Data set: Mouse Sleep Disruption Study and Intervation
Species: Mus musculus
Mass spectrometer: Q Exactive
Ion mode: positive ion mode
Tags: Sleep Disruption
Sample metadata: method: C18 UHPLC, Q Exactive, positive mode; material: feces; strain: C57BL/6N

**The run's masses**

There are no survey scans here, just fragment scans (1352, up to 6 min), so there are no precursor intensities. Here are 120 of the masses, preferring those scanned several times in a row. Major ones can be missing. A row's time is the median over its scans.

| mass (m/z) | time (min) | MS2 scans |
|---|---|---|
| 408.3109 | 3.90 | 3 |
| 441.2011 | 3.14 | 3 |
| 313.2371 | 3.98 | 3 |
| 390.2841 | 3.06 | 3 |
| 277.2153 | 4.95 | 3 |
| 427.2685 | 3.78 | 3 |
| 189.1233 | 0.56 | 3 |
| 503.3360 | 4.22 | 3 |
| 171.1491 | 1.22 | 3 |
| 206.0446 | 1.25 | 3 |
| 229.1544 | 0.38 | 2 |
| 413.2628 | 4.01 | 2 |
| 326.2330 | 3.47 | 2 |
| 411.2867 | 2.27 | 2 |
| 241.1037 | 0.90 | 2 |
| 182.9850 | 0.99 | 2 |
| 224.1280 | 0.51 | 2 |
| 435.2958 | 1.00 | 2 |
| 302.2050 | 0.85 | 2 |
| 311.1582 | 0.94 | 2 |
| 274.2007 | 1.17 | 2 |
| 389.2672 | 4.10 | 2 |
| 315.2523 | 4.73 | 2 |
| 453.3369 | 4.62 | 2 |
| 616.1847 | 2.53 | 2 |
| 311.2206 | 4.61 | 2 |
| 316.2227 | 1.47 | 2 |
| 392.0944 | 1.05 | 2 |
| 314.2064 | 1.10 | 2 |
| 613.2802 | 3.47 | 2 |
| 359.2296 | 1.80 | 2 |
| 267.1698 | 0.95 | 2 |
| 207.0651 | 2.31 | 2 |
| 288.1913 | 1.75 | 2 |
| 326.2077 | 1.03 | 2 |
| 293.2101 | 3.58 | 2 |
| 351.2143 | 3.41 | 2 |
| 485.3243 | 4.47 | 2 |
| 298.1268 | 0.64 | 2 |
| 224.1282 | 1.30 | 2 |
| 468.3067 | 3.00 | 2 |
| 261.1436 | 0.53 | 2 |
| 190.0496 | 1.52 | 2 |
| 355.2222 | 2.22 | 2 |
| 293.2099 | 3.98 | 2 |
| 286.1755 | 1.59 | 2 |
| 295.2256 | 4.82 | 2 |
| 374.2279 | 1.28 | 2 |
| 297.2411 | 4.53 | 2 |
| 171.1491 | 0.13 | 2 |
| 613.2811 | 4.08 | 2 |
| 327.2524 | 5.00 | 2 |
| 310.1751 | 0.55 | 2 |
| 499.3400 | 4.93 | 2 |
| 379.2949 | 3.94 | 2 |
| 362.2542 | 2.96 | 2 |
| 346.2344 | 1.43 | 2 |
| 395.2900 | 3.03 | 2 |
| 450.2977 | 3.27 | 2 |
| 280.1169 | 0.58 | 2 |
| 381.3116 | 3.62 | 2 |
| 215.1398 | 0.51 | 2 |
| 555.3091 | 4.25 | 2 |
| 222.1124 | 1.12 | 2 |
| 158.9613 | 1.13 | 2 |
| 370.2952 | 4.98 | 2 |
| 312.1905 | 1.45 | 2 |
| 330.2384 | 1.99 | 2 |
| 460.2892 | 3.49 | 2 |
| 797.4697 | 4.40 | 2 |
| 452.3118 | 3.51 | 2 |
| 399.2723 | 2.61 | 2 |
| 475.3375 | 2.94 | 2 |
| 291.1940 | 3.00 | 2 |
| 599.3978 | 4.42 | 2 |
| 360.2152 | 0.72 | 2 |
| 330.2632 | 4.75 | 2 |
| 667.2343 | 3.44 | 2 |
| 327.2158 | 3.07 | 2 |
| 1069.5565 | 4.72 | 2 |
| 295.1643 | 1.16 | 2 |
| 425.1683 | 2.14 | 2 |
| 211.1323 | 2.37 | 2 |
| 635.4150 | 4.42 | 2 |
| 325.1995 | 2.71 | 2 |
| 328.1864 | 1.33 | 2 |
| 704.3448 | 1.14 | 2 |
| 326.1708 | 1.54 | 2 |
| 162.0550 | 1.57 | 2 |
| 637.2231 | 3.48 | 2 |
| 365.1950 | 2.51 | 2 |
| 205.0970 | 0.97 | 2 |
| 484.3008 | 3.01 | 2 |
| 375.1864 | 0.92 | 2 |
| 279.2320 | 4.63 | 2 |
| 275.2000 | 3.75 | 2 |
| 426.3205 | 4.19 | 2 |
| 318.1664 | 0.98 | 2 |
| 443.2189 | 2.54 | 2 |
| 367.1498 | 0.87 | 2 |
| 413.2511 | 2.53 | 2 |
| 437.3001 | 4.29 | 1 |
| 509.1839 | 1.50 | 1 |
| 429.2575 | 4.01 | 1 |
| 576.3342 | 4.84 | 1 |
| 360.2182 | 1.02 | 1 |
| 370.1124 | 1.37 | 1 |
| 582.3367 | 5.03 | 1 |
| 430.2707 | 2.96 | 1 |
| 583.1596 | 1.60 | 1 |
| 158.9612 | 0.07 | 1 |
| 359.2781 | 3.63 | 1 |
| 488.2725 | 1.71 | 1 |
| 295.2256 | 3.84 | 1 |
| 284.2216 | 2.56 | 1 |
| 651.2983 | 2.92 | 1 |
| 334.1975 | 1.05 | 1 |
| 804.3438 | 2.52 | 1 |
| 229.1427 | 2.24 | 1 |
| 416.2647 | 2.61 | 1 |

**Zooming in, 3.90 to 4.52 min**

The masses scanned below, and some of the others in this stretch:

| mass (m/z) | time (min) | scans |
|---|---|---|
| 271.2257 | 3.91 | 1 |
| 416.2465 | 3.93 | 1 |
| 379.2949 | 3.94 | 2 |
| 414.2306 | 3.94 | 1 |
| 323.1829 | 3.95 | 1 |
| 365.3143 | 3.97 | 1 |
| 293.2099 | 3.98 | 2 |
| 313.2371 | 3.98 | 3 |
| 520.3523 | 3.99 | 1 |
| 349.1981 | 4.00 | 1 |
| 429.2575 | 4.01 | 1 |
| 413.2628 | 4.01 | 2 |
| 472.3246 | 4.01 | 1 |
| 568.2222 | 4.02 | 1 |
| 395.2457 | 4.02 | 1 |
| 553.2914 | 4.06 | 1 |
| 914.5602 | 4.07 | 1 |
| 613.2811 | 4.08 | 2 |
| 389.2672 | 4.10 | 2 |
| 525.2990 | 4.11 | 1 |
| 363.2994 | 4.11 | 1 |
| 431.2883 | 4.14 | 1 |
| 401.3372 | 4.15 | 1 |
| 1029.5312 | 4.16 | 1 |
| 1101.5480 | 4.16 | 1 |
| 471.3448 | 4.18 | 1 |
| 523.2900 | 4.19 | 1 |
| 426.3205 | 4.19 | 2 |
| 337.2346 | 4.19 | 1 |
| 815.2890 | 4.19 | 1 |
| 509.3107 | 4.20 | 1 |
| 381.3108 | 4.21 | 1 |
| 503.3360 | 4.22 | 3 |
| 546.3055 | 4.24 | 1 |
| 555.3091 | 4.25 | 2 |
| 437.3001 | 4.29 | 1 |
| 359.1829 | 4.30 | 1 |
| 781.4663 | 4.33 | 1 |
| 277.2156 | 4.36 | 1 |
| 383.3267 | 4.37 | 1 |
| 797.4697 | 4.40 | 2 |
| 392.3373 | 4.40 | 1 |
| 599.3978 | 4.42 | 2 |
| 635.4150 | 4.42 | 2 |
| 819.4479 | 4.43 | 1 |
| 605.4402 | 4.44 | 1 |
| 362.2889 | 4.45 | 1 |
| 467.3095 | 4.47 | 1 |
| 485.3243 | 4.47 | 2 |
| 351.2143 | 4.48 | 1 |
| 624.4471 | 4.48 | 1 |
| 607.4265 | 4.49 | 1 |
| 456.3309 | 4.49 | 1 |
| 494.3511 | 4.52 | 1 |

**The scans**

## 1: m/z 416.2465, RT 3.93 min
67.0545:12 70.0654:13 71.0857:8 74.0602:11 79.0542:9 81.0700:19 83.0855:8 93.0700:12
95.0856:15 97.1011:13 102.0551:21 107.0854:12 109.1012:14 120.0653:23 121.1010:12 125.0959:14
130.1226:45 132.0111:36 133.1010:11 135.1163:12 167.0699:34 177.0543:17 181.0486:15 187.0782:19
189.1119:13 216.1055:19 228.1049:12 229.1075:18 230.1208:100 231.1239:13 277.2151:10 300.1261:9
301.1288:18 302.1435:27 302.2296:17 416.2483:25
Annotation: Tentative composition C21H38NO5S+. This scan alone may not settle the call.
Fragment ions: 416.2483 C21H38NO5S+ (precursor); 302.1435 C14H24NO4S+; 300.1261 C14H22NO4S+; 277.2151 C18H29O2+; 230.1208 C11H20NO2S+; 229.1075 C11H17O5+; 228.1049 C11H18NO2S+; 216.1055 C10H18NO2S+; 189.1119 C9H17O4+; 187.0782 C9H15O2S+; 181.0486 C9H9O4+; 177.0543 C10H9O3+; 167.0699 C9H11O3+; 135.1163 C10H15+; 133.1010 C10H13+; 132.0111 C4H6NO2S+; 130.1226 C7H16NO+; 125.0959 C8H13O+; 121.1010 C9H13+; 120.0653 C4H10NO3+; 109.1012 C8H13+; 107.0854 C8H11+; 102.0551 C4H8NO2+; 97.1011 C7H13+; 95.0856 C7H11+; 93.0700 C7H9+; 83.0855 C6H11+; 81.0700 C6H9+; 79.0542 C6H7+; 74.0602 C3H8NO+; 71.0857 C5H11+; 70.0654 C4H8N+; 67.0545 C5H7+

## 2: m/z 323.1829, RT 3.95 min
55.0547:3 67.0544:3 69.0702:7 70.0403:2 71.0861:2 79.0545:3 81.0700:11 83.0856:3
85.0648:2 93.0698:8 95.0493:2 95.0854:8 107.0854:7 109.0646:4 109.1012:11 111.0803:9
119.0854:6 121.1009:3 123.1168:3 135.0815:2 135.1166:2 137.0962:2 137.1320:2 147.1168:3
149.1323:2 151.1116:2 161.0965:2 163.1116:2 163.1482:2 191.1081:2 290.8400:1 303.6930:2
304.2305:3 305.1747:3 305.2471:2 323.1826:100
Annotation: C16H28NaO5+; most likely C16H28O5 as [M+Na]+. No structure assigned. Another ion of the same compound would help confirm this.
Fragment ions: 323.1826 C16H28NaO5+ (precursor); 163.1482 C12H19+; 163.1116 C11H15O+; 161.0965 C11H13O+; 151.1116 C10H15O+; 149.1323 C11H17+; 147.1168 C11H15+; 137.1320 C10H17+; 137.0962 C9H13O+; 135.1166 C10H15+; 123.1168 C9H15+; 121.1009 C9H13+; 119.0854 C9H11+; 111.0803 C7H11O+; 109.1012 C8H13+; 109.0646 C7H9O+; 107.0854 C8H11+; 95.0854 C7H11+; 95.0493 C6H7O+; 93.0698 C7H9+; 85.0648 C5H9O+; 83.0856 C6H11+; 81.0700 C6H9+; 79.0545 C6H7+; 71.0861 C5H11+; 69.0702 C5H9+; 67.0544 C5H7+; 55.0547 C4H7+

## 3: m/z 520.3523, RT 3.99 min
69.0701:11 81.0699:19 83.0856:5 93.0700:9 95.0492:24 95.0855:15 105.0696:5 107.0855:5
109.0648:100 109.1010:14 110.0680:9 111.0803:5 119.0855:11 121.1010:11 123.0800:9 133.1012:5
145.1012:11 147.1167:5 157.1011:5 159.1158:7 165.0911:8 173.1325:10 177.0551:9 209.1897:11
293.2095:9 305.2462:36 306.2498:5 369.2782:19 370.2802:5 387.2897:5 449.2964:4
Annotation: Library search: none. Ranked ion formulas (unconfirmed): C32H46N3O3+ 0.11. Low-mass fragments fit 173.1325 C13H17+, 159.1158 C12H15+, 147.1167 C11H15+, 145.1012 C11H13+, 121.1010 C9H13+, 119.0855 C9H11+, 109.1010 C8H13+, 107.0855 C8H11+, 95.0855 C7H11+, 95.0492 C6H7O+, 93.0700 C7H9+, 81.0699 C6H9+, 69.0701 C5H9+.

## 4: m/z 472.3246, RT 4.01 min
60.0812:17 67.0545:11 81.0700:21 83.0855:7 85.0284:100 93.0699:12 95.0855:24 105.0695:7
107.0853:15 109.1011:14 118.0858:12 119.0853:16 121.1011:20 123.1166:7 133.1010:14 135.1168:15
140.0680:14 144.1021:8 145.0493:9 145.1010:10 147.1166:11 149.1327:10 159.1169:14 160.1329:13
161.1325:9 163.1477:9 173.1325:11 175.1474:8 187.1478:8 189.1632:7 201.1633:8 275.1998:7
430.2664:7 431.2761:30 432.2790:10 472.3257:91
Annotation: A weak lead: CAR 18:2;O3, C25H45NO7, [M+H]+.
Fragment ions: 472.3257 C25H46NO7+ (precursor); 201.1633 C15H21+; 189.1632 C14H21+; 187.1478 C14H19+; 175.1474 C13H19+; 173.1325 C13H17+; 163.1477 C12H19+; 161.1325 C12H17+; 160.1329 C8H18NO2+; 159.1169 C12H15+; 149.1327 C11H17+; 147.1166 C11H15+; 145.1010 C11H13+; 145.0493 C6H9O4+; 144.1021 C7H14NO2+; 135.1168 C10H15+; 133.1010 C10H13+; 123.1166 C9H15+; 121.1011 C9H13+; 119.0853 C9H11+; 118.0858 C5H12NO2+; 109.1011 C8H13+; 107.0853 C8H11+; 105.0695 C8H9+; 95.0855 C7H11+; 93.0699 C7H9+; 85.0284 C4H5O2+; 83.0855 C6H11+; 81.0700 C6H9+; 67.0545 C5H7+; 60.0812 C3H10N+

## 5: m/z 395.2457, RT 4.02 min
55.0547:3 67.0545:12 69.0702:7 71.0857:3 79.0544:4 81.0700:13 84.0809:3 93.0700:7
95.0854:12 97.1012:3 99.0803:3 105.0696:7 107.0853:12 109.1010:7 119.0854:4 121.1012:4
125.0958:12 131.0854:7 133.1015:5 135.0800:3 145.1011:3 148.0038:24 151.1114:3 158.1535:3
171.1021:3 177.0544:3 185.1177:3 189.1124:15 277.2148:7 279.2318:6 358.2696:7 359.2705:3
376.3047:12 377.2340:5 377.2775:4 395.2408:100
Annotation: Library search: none. Formula: undetermined. Losses from the precursor: H2O to 377.2340. Low-mass fragments fit 171.1021 C9H15O3+, 145.1011 C11H13+, 133.1015 C10H13+, 131.0854 C10H11+, 121.1012 C9H13+, 119.0854 C9H11+, 109.1010 C8H13+, 107.0853 C8H11+, 105.0696 C8H9+, 97.1012 C7H13+, 95.0854 C7H11+, 93.0700 C7H9+, 84.0809 C5H10N+, 81.0700 C6H9+, 79.0544 C6H7+, 71.0857 C5H11+, 69.0702 C5H9+, 67.0545 C5H7+, 55.0547 C4H7+.

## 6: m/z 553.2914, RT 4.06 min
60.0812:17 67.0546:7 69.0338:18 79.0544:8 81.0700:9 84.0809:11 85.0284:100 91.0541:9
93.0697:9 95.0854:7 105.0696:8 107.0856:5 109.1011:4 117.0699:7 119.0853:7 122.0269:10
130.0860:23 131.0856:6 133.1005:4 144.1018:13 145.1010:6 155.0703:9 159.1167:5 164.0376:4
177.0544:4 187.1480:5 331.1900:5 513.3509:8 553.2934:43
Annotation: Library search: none. Formula: undetermined. Low-mass fragments fit 159.1167 C12H15+, 145.1010 C11H13+, 131.0856 C10H11+, 119.0853 C9H11+, 117.0699 C9H9+, 107.0856 C8H11+, 105.0696 C8H9+, 95.0854 C7H11+, 93.0697 C7H9+, 91.0541 C7H7+, 85.0284 C4H5O2+, 84.0809 C5H10N+, 81.0700 C6H9+, 79.0544 C6H7+, 69.0338 C4H5O+, 67.0546 C5H7+, 60.0812 C3H10N+.

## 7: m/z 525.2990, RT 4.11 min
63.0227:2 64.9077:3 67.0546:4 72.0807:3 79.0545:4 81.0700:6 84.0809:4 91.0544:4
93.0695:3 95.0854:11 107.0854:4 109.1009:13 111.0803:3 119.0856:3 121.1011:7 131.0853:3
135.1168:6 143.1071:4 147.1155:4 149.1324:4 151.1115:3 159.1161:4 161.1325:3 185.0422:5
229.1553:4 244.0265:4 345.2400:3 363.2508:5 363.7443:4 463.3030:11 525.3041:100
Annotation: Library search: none. Ranked ion formulas (unconfirmed): C27H45N2O6S+ 0.21. Low-mass fragments fit 161.1325 C12H17+, 159.1161 C12H15+, 149.1324 C11H17+, 143.1071 C8H15O2+, 135.1168 C10H15+, 131.0853 C10H11+, 121.1011 C9H13+, 119.0856 C9H11+, 109.1009 C8H13+, 107.0854 C8H11+, 95.0854 C7H11+, 93.0695 C7H9+, 91.0544 C7H7+, 84.0809 C5H10N+, 81.0700 C6H9+, 79.0545 C6H7+, 72.0807 C4H10N+, 67.0546 C5H7+, 63.0227 C5H3+.

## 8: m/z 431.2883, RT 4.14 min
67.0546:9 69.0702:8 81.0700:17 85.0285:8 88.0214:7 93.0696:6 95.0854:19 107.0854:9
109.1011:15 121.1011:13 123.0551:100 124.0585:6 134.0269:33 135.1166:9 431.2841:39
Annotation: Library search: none. Formula: undetermined. Low-mass fragments fit 135.1166 C10H15+, 121.1011 C9H13+, 109.1011 C8H13+, 107.0854 C8H11+, 95.0854 C7H11+, 93.0696 C7H9+, 85.0285 C4H5O2+, 81.0700 C6H9+, 69.0702 C5H9+, 67.0546 C5H7+.

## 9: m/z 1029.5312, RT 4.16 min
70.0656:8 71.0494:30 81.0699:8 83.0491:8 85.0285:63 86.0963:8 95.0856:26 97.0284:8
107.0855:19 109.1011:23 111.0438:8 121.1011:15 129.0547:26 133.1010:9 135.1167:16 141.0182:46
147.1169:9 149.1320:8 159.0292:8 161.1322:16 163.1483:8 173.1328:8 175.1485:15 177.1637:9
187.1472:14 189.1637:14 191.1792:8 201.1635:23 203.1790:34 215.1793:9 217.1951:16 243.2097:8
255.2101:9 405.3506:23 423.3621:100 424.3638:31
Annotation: Likely Pisumsaponin I, CC1OC(OC2C(OC3C(OC4CCC5(C)C(CCC6(C)C5CC=C5C7CC(C)(C)CC(OC(=O)CC(=O)O)C7(C)CCC56C)C4(C)CO)OC(C(=O)O)C(O)C3O)OC(CO)C(O)C2O)C(O)C(O)C1O or a close isomer (C51H80O21, [M+H]+).
Chance of each structure for C51H80O21 [M+H]+: Pisumsaponin I, CC1OC(OC2C(OC3C(OC4CCC5(C)C(CCC6(C)C5CC=C5C7CC(C)(C)CC(OC(=O)CC(=O)O)C7(C)CCC56C)C4(C)CO)OC(C(=O)O)C(O)C3O)OC(CO)C(O)C2O)C(O)C(O)C1O, p=0.10; none of these, p=0.90
Fragment ions: 423.3621 C30H47O+; 405.3506 C30H45+; 255.2101 C19H27+; 243.2097 C18H27+; 217.1951 C16H25+; 215.1793 C16H23+; 203.1790 C15H23+; 201.1635 C15H21+; 191.1792 C14H23+; 189.1637 C14H21+; 187.1472 C14H19+; 177.1637 C13H21+; 175.1485 C13H19+; 173.1328 C13H17+; 163.1483 C12H19+; 161.1322 C12H17+; 159.0292 C6H7O5+; 149.1320 C11H17+; 147.1169 C11H15+; 141.0182 C6H5O4+; 135.1167 C10H15+; 133.1010 C10H13+; 129.0547 C6H9O3+; 121.1011 C9H13+; 111.0438 C6H7O2+; 109.1011 C8H13+; 107.0855 C8H11+; 97.0284 C5H5O2+; 95.0856 C7H11+; 85.0285 C4H5O2+; 83.0491 C5H7O+; 81.0699 C6H9+; 71.0494 C4H7O+

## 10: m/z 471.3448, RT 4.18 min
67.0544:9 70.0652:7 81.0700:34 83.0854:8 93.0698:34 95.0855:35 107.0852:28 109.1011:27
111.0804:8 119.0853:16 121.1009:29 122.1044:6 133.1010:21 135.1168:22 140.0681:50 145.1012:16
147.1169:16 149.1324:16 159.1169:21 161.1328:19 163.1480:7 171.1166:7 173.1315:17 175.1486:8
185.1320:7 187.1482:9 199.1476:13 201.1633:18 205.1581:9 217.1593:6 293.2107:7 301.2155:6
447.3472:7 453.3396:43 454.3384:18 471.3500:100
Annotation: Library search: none. Formula: undetermined. Low-mass fragments fit 171.1166 C13H15+, 163.1480 C12H19+, 161.1328 C12H17+, 159.1169 C12H15+, 149.1324 C11H17+, 147.1169 C11H15+, 145.1012 C11H13+, 135.1168 C10H15+, 133.1010 C10H13+, 121.1009 C9H13+, 119.0853 C9H11+, 109.1011 C8H13+, 107.0852 C8H11+, 95.0855 C7H11+, 93.0698 C7H9+, 83.0854 C6H11+, 81.0700 C6H9+, 70.0652 C4H8N+, 67.0544 C5H7+.

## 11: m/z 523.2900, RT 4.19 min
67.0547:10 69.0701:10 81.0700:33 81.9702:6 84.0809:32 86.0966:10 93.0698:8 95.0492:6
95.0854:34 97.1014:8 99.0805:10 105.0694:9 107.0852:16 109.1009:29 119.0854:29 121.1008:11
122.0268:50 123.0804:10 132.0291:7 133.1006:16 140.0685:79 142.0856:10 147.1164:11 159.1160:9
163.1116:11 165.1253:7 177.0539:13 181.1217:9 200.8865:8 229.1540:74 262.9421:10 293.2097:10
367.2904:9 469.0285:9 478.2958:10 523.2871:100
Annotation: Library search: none. Formula: undetermined. Low-mass fragments fit 159.1160 C12H15+, 147.1164 C11H15+, 133.1006 C10H13+, 121.1008 C9H13+, 119.0854 C9H11+, 109.1009 C8H13+, 107.0852 C8H11+, 105.0694 C8H9+, 97.1014 C7H13+, 95.0854 C7H11+, 93.0698 C7H9+, 86.0966 C5H12N+, 84.0809 C5H10N+, 81.0700 C6H9+, 69.0701 C5H9+, 67.0547 C5H7+.

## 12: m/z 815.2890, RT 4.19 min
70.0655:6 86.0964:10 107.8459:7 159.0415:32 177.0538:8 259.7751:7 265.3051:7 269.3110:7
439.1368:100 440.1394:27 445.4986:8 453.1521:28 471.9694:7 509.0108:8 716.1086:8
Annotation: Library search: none. Formula: undetermined. Low-mass fragments fit 86.0964 C5H12N+, 70.0655 C4H8N+.

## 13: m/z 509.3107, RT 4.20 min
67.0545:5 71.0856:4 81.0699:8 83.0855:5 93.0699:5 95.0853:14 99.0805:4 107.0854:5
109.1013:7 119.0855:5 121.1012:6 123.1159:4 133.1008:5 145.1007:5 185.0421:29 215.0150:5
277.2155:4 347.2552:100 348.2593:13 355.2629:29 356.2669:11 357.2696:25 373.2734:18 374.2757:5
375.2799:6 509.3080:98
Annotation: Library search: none. Formula: undetermined. Low-mass fragments fit 145.1007 C11H13+, 121.1012 C9H13+, 119.0855 C9H11+, 109.1013 C8H13+, 95.0853 C7H11+, 81.0699 C6H9+.

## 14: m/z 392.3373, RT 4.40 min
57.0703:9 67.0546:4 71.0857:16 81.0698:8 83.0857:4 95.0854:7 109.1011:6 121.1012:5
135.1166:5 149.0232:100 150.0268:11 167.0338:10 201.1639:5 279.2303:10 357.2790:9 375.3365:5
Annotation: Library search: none. Formula: undetermined. Low-mass fragments fit 109.1011 C8H13+, 95.0854 C7H11+, 81.0698 C6H9+, 71.0857 C5H11+, 57.0703 C4H9+.

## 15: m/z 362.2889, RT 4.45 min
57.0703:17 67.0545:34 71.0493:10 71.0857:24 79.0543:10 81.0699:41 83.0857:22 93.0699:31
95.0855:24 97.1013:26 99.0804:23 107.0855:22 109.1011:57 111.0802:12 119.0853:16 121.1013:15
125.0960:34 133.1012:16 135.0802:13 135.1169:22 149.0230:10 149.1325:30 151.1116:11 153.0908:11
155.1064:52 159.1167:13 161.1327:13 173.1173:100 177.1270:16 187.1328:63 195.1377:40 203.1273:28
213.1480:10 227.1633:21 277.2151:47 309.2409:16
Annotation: C19H40NO5+; most likely C19H36O5 as [M+NH4]+. No structure assigned. Likely class: Fatty Acyls.
Fragment ions: 309.2409 C19H33O3+ (loss of 2 H2O + NH3); 277.2151 C18H29O2+; 203.1273 C10H19O4+; 195.1377 C12H19O2+; 187.1328 C10H19O3+; 177.1270 C12H17O+; 173.1173 C9H17O3+; 161.1327 C12H17+; 159.1167 C12H15+; 155.1064 C9H15O2+; 153.0908 C9H13O2+; 151.1116 C10H15O+; 149.1325 C11H17+; 135.1169 C10H15+; 135.0802 C9H11O+; 133.1012 C10H13+; 125.0960 C8H13O+; 121.1013 C9H13+; 119.0853 C9H11+; 111.0802 C7H11O+; 109.1011 C8H13+; 107.0855 C8H11+; 99.0804 C6H11O+; 97.1013 C7H13+; 95.0855 C7H11+; 93.0699 C7H9+; 83.0857 C6H11+; 81.0699 C6H9+; 79.0543 C6H7+; 71.0857 C5H11+; 71.0493 C4H7O+; 67.0545 C5H7+; 57.0703 C4H9+

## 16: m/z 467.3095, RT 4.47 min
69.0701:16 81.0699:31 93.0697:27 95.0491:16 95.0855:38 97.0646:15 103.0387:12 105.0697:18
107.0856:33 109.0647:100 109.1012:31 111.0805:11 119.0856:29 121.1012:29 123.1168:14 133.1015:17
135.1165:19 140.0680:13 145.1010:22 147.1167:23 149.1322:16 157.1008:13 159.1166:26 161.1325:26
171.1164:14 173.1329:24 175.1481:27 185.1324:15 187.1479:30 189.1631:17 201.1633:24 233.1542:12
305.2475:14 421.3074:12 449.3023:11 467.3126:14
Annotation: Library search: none. Ranked ion formulas (unconfirmed): C25H43N2O6+ 0.79. The first would be C25H42N2O6 as [M+H]+. Assuming C25H43N2O6+: peaks explained: 449.3023 C25H41N2O5+, 421.3074 C24H41N2O4+, 305.2475 C20H33O2+, 233.1542 C15H21O2+, 201.1633 C15H21+, 189.1631 C14H21+, 187.1479 C14H19+, 185.1324 C14H17+, 175.1481 C13H19+, 173.1329 C13H17+, 171.1164 C13H15+, 161.1325 C12H17+, 159.1166 C12H15+, 157.1008 C12H13+, 149.1322 C11H17+, 147.1167 C11H15+, 145.1010 C11H13+, 135.1165 C10H15+, 133.1015 C10H13+, 123.1168 C9H15+, 121.1012 C9H13+, 119.0856 C9H11+, 111.0805 C7H11O+, 109.1012 C8H13+, 109.0647 C7H9O+, 107.0856 C8H11+, 105.0697 C8H9+, 103.0387 C4H7O3+, 97.0646 C6H9O+, 95.0855 C7H11+, 95.0491 C6H7O+, 93.0697 C7H9+, 81.0699 C6H9+, 69.0701 C5H9+.

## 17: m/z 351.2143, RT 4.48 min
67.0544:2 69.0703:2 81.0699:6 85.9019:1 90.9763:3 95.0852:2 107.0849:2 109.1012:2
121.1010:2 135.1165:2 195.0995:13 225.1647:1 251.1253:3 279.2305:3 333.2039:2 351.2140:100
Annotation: Tentative composition C20H31O5+. This spectrum alone may not be enough to confirm it.
Fragment ions: 351.2140 C20H31O5+ (precursor); 333.2039 C20H29O4+ (loss of H2O); 279.2305 C18H31O2+ (loss of C2O3); 225.1647 C17H21+; 135.1165 C10H15+; 121.1010 C9H13+; 109.1012 C8H13+; 107.0849 C8H11+; 95.0852 C7H11+; 81.0699 C6H9+; 69.0703 C5H9+; 67.0544 C5H7+

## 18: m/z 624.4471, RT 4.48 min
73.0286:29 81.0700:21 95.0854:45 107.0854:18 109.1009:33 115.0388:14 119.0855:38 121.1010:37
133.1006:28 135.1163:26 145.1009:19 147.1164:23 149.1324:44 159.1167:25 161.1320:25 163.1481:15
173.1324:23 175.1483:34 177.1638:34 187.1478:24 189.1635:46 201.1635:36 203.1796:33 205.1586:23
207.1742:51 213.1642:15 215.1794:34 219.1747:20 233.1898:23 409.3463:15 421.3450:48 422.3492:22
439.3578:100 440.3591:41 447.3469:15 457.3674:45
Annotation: Ion formula C35H62NO8+; adduct and structure open. Likely class: Prenol lipids.
Fragment ions: 457.3674 C30H49O3+; 447.3469 C28H47O4+; 233.1898 C16H25O+; 219.1747 C15H23O+; 215.1794 C16H23+; 213.1642 C16H21+; 207.1742 C14H23O+; 205.1586 C14H21O+; 203.1796 C15H23+; 201.1635 C15H21+; 189.1635 C14H21+; 187.1478 C14H19+; 177.1638 C13H21+; 175.1483 C13H19+; 173.1324 C13H17+; 163.1481 C12H19+; 161.1320 C12H17+; 159.1167 C12H15+; 149.1324 C11H17+; 147.1164 C11H15+; 145.1009 C11H13+; 135.1163 C10H15+; 133.1006 C10H13+; 121.1010 C9H13+; 119.0855 C9H11+; 115.0388 C5H7O3+; 109.1009 C8H13+; 107.0854 C8H11+; 95.0854 C7H11+; 81.0700 C6H9+; 73.0286 C3H5O2+

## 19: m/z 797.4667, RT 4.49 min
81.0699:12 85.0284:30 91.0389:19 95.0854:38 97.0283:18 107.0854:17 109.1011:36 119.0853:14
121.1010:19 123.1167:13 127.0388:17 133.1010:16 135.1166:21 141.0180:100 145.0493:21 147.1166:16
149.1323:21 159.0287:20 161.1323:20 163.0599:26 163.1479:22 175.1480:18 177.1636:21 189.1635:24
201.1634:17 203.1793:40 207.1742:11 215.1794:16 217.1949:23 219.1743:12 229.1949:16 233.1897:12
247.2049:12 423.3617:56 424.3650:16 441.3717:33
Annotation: [M+H]+ of C42H68O14; a weak lead is Soyasaponin III, CC1(C)CC(O)C2(C)CCC3(C)C(=CCC4C5(C)CCC(OC6OC(C(=O)O)C(O)C(O)C6OC6OC(CO)C(O)C(O)C6O)C(C)(CO)C5CCC43C)C2C1 or something close to it.
Chance of each structure for C42H68O14 [M+H]+: Soyasaponin III, CC1(C)CC(O)C2(C)CCC3(C)C(=CCC4C5(C)CCC(OC6OC(C(=O)O)C(O)C(O)C6OC6OC(CO)C(O)C(O)C6O)C(C)(CO)C5CCC43C)C2C1, p=0.29; none of these, p=0.71
Fragment ions: 441.3717 C30H49O2+; 423.3617 C30H47O+; 247.2049 C17H27O+; 233.1897 C16H25O+; 229.1949 C17H25+; 219.1743 C15H23O+; 217.1949 C16H25+; 215.1794 C16H23+; 207.1742 C14H23O+; 203.1793 C15H23+; 201.1634 C15H21+; 189.1635 C14H21+; 177.1636 C13H21+; 175.1480 C13H19+; 163.1479 C12H19+; 163.0599 C6H11O5+; 161.1323 C12H17+; 159.0287 C6H7O5+; 149.1323 C11H17+; 147.1166 C11H15+; 145.0493 C6H9O4+; 141.0180 C6H5O4+; 135.1166 C10H15+; 133.1010 C10H13+; 127.0388 C6H7O3+; 123.1167 C9H15+; 121.1010 C9H13+; 119.0853 C9H11+; 109.1011 C8H13+; 107.0854 C8H11+; 97.0283 C5H5O2+; 95.0854 C7H11+; 91.0389 C3H7O3+; 85.0284 C4H5O2+; 81.0699 C6H9+

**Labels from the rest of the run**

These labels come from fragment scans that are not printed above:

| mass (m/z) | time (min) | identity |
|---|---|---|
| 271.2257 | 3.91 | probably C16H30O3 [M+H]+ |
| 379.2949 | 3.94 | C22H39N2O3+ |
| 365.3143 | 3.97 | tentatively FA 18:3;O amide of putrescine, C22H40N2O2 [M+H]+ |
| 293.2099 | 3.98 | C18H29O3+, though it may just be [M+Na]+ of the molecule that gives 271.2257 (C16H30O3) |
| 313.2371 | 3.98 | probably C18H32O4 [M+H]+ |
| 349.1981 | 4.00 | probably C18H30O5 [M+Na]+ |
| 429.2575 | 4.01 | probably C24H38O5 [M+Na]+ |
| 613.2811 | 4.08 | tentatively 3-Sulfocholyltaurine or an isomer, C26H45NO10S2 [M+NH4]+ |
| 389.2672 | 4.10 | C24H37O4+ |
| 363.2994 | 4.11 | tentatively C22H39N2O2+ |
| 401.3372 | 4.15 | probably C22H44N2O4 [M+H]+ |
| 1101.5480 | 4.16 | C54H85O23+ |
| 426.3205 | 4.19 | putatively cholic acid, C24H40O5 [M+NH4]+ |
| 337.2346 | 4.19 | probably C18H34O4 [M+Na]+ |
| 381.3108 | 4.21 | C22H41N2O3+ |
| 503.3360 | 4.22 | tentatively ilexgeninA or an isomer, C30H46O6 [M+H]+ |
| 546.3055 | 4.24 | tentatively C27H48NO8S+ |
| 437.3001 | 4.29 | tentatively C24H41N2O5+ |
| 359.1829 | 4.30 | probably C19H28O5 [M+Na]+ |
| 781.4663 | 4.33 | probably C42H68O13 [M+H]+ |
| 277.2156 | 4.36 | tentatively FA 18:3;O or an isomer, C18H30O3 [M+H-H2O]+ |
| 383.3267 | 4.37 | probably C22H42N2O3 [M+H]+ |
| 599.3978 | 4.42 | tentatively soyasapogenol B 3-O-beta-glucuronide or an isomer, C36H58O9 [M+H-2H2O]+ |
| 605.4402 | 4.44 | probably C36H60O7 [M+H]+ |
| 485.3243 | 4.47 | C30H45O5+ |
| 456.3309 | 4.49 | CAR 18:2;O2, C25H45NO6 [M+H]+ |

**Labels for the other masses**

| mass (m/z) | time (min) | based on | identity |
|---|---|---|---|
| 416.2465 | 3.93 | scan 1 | tentatively C21H38NO5S+ |
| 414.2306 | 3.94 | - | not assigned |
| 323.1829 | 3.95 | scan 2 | probably C16H28O5 [M+Na]+ |
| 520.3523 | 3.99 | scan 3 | not assigned |
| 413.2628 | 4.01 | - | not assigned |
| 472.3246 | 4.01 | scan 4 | tentatively CAR 18:2;O3, C25H45NO7 [M+H]+ |
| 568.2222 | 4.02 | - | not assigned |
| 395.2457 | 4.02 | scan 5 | not assigned |
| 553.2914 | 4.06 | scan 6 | not assigned |
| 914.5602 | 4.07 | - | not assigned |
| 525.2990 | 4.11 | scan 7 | not assigned |
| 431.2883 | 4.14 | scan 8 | not assigned |
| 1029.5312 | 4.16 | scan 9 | likely Pisumsaponin I or an isomer, C51H80O21 [M+H]+ |
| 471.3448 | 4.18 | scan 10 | not assigned |
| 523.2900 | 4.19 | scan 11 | not assigned |
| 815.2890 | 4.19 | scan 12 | not assigned |
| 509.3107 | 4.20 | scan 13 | not assigned |
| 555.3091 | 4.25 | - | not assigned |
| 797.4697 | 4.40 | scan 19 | tentatively Soyasaponin III or an isomer, C42H68O14 [M+H]+ |
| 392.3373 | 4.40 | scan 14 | not assigned |
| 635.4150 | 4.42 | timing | probably [M+H]+ of the molecule that gives 599.3978 (tentatively soyasapogenol B 3-O-beta-glucuronide or an isomer) |
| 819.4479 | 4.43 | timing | probably [M+Na]+ of the molecule that gives 797.4697 (tentatively Soyasaponin III or an isomer) |
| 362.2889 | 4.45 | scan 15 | probably C19H36O5 [M+NH4]+ |
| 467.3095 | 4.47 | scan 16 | not assigned |
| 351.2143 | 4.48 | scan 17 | tentatively C20H31O5+ |
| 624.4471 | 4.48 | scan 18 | C35H62NO8+ |
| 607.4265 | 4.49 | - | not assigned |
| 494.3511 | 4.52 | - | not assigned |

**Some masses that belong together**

- At 4.40 min, 2 masses probably come from one molecule, tentatively Soyasaponin III or an isomer (C42H68O14): 797.4697 [M+H]+ and 819.4479 [M+Na]+.
- At 4.42 min, 2 masses probably come from one molecule, tentatively soyasapogenol B 3-O-beta-glucuronide or an isomer (C36H58O9): 599.3978 [M+H-2H2O]+ and 635.4150 [M+H]+.